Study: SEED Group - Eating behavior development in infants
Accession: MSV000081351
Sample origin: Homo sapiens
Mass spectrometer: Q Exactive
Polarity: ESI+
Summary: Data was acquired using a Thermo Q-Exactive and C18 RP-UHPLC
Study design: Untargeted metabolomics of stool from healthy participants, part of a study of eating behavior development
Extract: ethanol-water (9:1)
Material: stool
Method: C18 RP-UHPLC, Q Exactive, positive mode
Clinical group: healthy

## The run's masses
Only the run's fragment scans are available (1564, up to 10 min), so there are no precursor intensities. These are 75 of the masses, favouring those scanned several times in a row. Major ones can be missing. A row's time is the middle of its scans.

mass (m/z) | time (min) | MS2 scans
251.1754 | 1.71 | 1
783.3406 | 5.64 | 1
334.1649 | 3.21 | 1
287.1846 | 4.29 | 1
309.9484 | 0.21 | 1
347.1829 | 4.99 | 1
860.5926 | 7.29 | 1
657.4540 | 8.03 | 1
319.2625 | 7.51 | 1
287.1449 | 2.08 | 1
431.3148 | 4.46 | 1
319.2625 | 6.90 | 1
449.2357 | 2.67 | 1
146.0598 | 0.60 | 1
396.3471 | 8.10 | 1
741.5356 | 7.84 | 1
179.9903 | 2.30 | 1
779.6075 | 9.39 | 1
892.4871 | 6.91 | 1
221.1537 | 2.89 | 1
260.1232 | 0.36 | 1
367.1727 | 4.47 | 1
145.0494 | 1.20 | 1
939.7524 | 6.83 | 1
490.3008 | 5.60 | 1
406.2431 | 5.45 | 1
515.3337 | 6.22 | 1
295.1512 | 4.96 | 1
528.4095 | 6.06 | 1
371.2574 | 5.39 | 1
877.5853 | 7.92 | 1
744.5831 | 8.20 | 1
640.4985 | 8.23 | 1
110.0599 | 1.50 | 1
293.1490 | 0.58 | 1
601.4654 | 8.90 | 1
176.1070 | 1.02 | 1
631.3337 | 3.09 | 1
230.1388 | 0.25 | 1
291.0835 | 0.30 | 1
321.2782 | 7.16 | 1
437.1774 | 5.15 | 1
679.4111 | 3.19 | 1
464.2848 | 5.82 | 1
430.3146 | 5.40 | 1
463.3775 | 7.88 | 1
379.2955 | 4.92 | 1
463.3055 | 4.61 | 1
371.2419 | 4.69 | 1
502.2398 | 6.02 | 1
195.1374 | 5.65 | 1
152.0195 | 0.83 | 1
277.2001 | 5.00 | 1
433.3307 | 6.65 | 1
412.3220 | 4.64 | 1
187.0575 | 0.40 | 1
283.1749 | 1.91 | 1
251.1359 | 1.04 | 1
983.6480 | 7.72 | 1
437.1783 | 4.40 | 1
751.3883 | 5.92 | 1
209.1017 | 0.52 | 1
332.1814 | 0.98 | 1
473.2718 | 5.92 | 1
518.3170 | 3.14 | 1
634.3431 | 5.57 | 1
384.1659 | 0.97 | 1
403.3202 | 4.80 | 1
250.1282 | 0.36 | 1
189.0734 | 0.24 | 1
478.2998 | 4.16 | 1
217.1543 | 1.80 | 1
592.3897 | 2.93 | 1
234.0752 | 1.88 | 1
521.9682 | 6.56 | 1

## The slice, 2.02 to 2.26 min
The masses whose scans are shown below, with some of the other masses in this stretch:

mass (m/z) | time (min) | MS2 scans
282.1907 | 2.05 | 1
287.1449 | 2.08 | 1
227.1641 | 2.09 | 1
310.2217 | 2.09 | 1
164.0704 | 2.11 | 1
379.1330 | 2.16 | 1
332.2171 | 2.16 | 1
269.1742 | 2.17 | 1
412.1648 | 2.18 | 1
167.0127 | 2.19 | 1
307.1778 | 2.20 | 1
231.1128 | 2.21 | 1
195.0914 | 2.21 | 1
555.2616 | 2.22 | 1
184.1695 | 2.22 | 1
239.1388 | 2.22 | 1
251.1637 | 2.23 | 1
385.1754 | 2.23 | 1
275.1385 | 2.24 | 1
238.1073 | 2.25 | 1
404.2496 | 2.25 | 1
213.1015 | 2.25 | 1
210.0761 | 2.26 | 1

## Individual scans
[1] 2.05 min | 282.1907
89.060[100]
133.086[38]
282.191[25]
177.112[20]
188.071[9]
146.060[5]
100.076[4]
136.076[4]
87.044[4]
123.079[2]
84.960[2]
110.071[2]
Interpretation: [M+NH4]+ of C12H24O6, probably 18-Crown-6, C1COCCOCCOCCOCCOCCO1. (p = 0.78).
Possible structures for C12H24O6 [M+NH4]+ (probability):
  18-Crown-6, C1COCCOCCOCCOCCOCCO1 0.78
  not listed 0.22
Peaks:
  89.060 C4H9O2+
  177.112 C8H17O4+
  282.191 C12H28NO6+ precursor

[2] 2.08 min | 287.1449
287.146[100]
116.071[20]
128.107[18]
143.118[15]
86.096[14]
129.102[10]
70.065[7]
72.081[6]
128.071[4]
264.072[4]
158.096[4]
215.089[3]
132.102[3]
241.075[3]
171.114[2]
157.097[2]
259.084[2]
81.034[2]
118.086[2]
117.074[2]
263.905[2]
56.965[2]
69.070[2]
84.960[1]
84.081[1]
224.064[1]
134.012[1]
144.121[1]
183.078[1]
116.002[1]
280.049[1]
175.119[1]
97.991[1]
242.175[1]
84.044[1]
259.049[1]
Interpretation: Fragments with one fitting formula: 118.086 C5H12NO2+, 86.096 C5H12N+, 84.081 C5H10N+, 81.034 C5H5O+, 72.081 C4H10N+, 70.065 C4H8N+, 69.070 C5H9+. Often a marker: 86.096 (leucine or isoleucine immonium), 70.065 (proline immonium); isomers are possible. Formula: undetermined. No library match.

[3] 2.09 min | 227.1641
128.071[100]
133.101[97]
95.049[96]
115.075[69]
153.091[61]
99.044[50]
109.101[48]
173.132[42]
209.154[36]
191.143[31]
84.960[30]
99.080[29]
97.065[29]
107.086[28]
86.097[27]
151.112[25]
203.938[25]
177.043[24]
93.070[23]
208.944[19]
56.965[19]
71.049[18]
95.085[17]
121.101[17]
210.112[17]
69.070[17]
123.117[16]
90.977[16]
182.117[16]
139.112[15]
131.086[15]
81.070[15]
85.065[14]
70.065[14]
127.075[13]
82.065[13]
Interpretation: Precursor loses H2O to 209.154, 2 H2O to 191.143, 3 H2O to 173.132. Fragments with one fitting formula: 151.112 C10H15O+, 139.112 C9H15O+, 123.117 C9H15+, 121.101 C9H13+, 115.075 C6H11O2+, 109.101 C8H13+, 107.086 C8H11+, 99.080 C6H11O+, 99.044 C5H7O2+, 97.065 C6H9O+, 95.085 C7H11+, 95.049 C6H7O+, 93.070 C7H9+, 85.065 C5H9O+, 81.070 C6H9+, 71.049 C4H7O+, 69.070 C5H9+. Formula: undetermined. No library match.

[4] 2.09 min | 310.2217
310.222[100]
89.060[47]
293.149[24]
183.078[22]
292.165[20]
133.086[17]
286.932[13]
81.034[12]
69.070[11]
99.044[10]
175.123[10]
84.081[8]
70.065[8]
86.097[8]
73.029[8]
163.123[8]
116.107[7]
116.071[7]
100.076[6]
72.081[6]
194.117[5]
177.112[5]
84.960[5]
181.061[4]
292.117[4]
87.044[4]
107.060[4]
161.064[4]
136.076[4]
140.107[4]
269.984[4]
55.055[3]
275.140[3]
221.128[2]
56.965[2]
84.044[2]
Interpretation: Ion formula probably C14H32NO6+. This scan alone may not settle the call. (p = 0.79).
Peaks:
  55.055 C4H7+
  69.070 C5H9+
  70.065 C4H8N+
  72.081 C4H10N+
  73.029 C3H5O2+
  81.034 C5H5O+
  84.044 C4H6NO+
  84.081 C5H10N+
  86.097 C5H12N+
  87.044 C4H7O2+
  89.060 C4H9O2+
  99.044 C5H7O2+
  100.076 C5H10NO+
  116.071 C5H10NO2+
  116.107 C6H14NO+
  136.076 C8H10NO+
  140.107 C8H14NO+
  177.112 C8H17O4+
  194.117 C11H16NO2+
  310.222 C14H32NO6+ precursor

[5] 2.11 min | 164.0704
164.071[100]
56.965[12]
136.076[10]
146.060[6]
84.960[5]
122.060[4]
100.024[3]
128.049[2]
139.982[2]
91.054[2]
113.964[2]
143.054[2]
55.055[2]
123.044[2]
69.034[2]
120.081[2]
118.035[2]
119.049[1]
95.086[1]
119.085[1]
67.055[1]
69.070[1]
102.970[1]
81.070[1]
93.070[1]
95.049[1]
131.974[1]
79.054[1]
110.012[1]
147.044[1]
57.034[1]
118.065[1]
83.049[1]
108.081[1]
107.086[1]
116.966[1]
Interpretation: C9H10NO2+; most likely C9H9NO2 as [M+H]+. No structure assigned. (p = 0.83).
Peaks:
  55.055 C4H7+
  57.034 C3H5O+
  67.055 C5H7+ (loss of C4H3NO2)
  69.034 C4H5O+ (loss of C5H5NO)
  79.054 C6H7+ (loss of C3H3NO2)
  81.070 C6H9+ (loss of C3HNO2)
  83.049 C5H7O+ (loss of C4H3NO)
  91.054 C7H7+ (loss of C2H3NO2)
  93.070 C7H9+ (loss of C2HNO2)
  95.049 C6H7O+ (loss of C3H3NO)
  108.081 C7H10N+ (loss of C2O2)
  118.065 C8H8N+ (loss of CH2O2)
  119.049 C8H7O+ (loss of CH3NO)
  120.081 C8H10N+ (loss of CO2)
  122.060 C7H8NO+ (loss of C2H2O)
  123.044 C7H7O2+ (loss of C2H3N)
  128.049 C9H6N+ (loss of 2 H2O)
  136.076 C8H10NO+ (loss of CO)
  146.060 C9H8NO+ (loss of H2O)
  147.044 C9H7O2+ (loss of NH3)
  164.071 C9H10NO2+ precursor

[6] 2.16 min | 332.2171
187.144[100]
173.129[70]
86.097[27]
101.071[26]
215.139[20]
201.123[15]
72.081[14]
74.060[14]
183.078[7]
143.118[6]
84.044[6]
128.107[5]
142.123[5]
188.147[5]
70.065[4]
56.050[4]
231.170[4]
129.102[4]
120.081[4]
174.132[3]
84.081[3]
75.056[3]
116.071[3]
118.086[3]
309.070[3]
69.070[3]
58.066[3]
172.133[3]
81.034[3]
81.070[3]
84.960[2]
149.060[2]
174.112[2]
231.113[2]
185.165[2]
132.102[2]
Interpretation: C15H30N3O5+; most likely C15H29N3O5 as [M+H]+. No structure assigned. (p = 0.96).
Possible structures for C15H29N3O5 [M+H]+ (probability):
  Thr-Val-Leu, CC(C)CC(NC(=O)C(NC(=O)C(N)C(C)O)C(C)C)C(=O)O 0.20
  Thr-Val-Ile, CCC(C)C(NC(=O)C(NC(=O)C(N)C(C)O)C(C)C)C(=O)O 0.14
  not listed 0.66
Peaks:
  56.050 C3H6N+
  70.065 C4H8N+
  72.081 C4H10N+
  74.060 C3H8NO+
  84.044 C4H6NO+
  86.097 C5H12N+
  101.071 C4H9N2O+
  128.107 C7H14NO+
  142.123 C8H16NO+
  143.118 C7H15N2O+
  173.129 C8H17N2O2+
  187.144 C9H19N2O2+
  201.123 C9H17N2O3+
  215.139 C10H19N2O3+
  231.170 C11H23N2O3+

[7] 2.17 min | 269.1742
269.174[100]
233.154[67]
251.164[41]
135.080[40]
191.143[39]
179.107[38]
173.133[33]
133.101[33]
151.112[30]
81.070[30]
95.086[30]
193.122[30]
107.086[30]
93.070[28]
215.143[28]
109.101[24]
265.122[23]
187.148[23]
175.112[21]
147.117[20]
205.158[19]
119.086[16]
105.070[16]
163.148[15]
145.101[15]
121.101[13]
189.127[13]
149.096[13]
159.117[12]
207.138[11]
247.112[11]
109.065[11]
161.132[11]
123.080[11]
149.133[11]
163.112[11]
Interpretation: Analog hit: Dihydroartemisinin | CC1CCC2C(C)C(O)OC3OC4(C)CCC1C32OO4 | [M+H-H2O]+ | delta +2.0157 | +H2. Ion formula C15H25O4+. The link is tentative.
Peaks:
  81.070 C6H9+
  93.070 C7H9+
  95.086 C7H11+
  105.070 C8H9+
  107.086 C8H11+
  109.065 C7H9O+
  109.101 C8H13+
  119.086 C9H11+
  121.101 C9H13+
  123.080 C8H11O+
  135.080 C9H11O+
  145.101 C11H13+
  147.117 C11H15+
  149.096 C10H13O+
  149.133 C11H17+
  151.112 C10H15O+
  159.117 C12H15+
  161.132 C12H17+
  163.112 C11H15O+
  163.148 C12H19+
  173.133 C13H17+
  175.112 C12H15O+
  187.148 C14H19+
  189.127 C13H17O+
  191.143 C13H19O+ (loss of C2H6O3)
  193.122 C12H17O2+ (loss of C3H8O2)
  205.158 C14H21O+ (loss of CH2O2 + H2O)
  207.138 C13H19O2+ (loss of C2H6O2)
  215.143 C15H19O+ (loss of 3 H2O)
  233.154 C15H21O2+ (loss of 2 H2O)
  251.164 C15H23O3+ (loss of H2O)
  269.174 C15H25O4+ precursor

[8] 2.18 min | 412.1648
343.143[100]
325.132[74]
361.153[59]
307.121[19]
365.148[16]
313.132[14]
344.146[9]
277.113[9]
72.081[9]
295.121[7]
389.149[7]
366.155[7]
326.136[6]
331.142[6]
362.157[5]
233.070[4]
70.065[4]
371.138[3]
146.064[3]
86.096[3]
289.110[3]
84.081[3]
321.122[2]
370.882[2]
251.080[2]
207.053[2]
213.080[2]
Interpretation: Fragments with one fitting formula: 72.081 C4H10N+. Formula candidates: C16H30NO9S+ 0.09. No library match.

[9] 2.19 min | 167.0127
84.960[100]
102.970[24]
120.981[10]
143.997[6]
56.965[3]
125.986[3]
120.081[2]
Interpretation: Likely inorganic or metal-containing ion. (p = 0.80)

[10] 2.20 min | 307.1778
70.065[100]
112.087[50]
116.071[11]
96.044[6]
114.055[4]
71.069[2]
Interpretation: Fragments with one fitting formula: 116.071 C5H10NO2+, 96.044 C5H6NO+, 70.065 C4H8N+. Often a marker: 70.065 (proline immonium); isomers are possible. Formula: undetermined. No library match.

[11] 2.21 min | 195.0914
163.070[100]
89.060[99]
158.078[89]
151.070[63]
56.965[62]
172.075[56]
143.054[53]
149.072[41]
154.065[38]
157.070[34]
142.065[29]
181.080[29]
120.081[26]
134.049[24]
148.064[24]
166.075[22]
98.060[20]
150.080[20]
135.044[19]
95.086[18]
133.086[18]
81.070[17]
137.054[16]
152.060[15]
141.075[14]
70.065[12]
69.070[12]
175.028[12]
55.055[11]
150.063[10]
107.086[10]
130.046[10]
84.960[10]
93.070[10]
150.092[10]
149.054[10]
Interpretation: Fragments with one fitting formula: 142.065 C10H8N+, 93.070 C7H9+, 89.060 C4H9O2+, 70.065 C4H8N+, 69.070 C5H9+, 55.055 C4H7+. Often a marker: 89.060 (polyethylene glycol unit); isomers are possible. Formula: undetermined. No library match.

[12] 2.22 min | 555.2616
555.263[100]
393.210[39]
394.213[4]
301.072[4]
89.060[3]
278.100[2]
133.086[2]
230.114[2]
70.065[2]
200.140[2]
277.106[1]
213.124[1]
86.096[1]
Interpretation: C22H44NaO14+; most likely C22H44O14 as [M+Na]+. No structure assigned. (p = 0.75).
Possible structures for C22H44O14 [M+Na]+ (probability):
  OCCOCCOCCOCCOCCOCCOCCOCCOC1OC(CO)C(O)C(O)C1O (in silico) 0.18
  not listed 0.82
Peaks:
  89.060 C4H9O2+
  393.210 C16H34NaO9+
  555.263 C22H44NaO14+ precursor

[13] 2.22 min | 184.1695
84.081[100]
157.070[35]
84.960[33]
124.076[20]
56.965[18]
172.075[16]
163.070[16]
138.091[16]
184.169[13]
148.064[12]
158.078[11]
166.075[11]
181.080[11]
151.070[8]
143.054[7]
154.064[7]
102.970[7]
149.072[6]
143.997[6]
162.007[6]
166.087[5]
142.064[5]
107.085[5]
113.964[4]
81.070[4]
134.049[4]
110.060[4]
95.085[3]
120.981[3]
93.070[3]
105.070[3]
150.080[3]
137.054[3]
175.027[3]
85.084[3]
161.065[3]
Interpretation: Ion formula C11H22NO+; adduct and structure open. Much of the strong signal is not assigned to this ion.

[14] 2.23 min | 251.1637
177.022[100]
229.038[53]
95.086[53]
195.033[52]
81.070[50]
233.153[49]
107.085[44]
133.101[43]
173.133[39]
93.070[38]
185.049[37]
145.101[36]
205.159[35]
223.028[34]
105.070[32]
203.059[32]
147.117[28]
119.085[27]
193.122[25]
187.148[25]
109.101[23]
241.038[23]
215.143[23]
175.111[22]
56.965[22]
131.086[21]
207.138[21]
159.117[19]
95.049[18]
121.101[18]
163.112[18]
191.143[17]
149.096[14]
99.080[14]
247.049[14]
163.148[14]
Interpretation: Precursor loses H2O to 233.153, 2 H2O to 215.143, CH2O2 to 205.159, CH2O2 + H2O to 187.148. Fragments with one fitting formula: 173.133 C13H17+, 163.148 C12H19+, 163.112 C11H15O+, 159.117 C12H15+, 149.096 C10H13O+, 147.117 C11H15+, 145.101 C11H13+, 131.086 C10H11+, 121.101 C9H13+, 119.085 C9H11+, 109.101 C8H13+, 107.085 C8H11+, 105.070 C8H9+, 99.080 C6H11O+, 95.086 C7H11+, 95.049 C6H7O+, 93.070 C7H9+, 81.070 C6H9+. Formula: undetermined. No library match.

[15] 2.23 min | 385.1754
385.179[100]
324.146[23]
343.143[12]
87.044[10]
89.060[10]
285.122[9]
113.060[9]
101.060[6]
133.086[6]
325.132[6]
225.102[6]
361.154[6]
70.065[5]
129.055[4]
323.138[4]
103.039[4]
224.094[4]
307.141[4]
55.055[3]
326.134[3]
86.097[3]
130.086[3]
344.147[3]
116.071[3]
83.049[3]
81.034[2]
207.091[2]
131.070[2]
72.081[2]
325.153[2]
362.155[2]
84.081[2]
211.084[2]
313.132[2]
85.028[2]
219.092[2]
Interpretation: Fragments with one fitting formula: 131.070 C6H11O3+, 130.086 C6H12NO2+, 129.055 C6H9O3+, 116.071 C5H10NO2+, 113.060 C6H9O2+, 103.039 C4H7O3+, 89.060 C4H9O2+, 87.044 C4H7O2+, 86.097 C5H12N+, 85.028 C4H5O2+, 84.081 C5H10N+, 83.049 C5H7O+, 81.034 C5H5O+, 72.081 C4H10N+, 70.065 C4H8N+, 55.055 C4H7+. Often a marker: 89.060 (polyethylene glycol unit), 70.065 (proline immonium); isomers are possible. Formula: undetermined. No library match.

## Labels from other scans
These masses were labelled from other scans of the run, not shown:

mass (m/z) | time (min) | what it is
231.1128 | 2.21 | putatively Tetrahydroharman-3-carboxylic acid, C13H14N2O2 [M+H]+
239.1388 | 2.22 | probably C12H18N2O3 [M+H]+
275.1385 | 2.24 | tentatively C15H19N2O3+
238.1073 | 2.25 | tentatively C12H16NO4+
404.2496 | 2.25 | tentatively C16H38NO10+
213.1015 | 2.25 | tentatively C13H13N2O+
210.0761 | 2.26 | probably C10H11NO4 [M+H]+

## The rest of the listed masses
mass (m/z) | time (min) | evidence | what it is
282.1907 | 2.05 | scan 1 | likely 18-Crown-6, C12H24O6 [M+NH4]+, usually a lab contaminant
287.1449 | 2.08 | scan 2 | unknown
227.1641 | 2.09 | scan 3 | unknown
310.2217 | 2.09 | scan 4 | tentatively C14H32NO6+
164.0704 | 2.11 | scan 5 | probably C9H9NO2 [M+H]+
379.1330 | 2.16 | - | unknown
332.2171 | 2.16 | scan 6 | probably C15H29N3O5 [M+H]+
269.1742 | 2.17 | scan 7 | C15H25O4+
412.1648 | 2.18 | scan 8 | unknown
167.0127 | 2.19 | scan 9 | probably an inorganic or metal-containing ion
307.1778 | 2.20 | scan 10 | unknown
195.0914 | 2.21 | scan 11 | unknown
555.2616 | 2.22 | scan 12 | probably C22H44O14 [M+Na]+
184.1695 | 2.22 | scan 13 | probably C11H22NO+ (the spectrum may be mixed)
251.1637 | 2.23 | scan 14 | unknown
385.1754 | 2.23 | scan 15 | unknown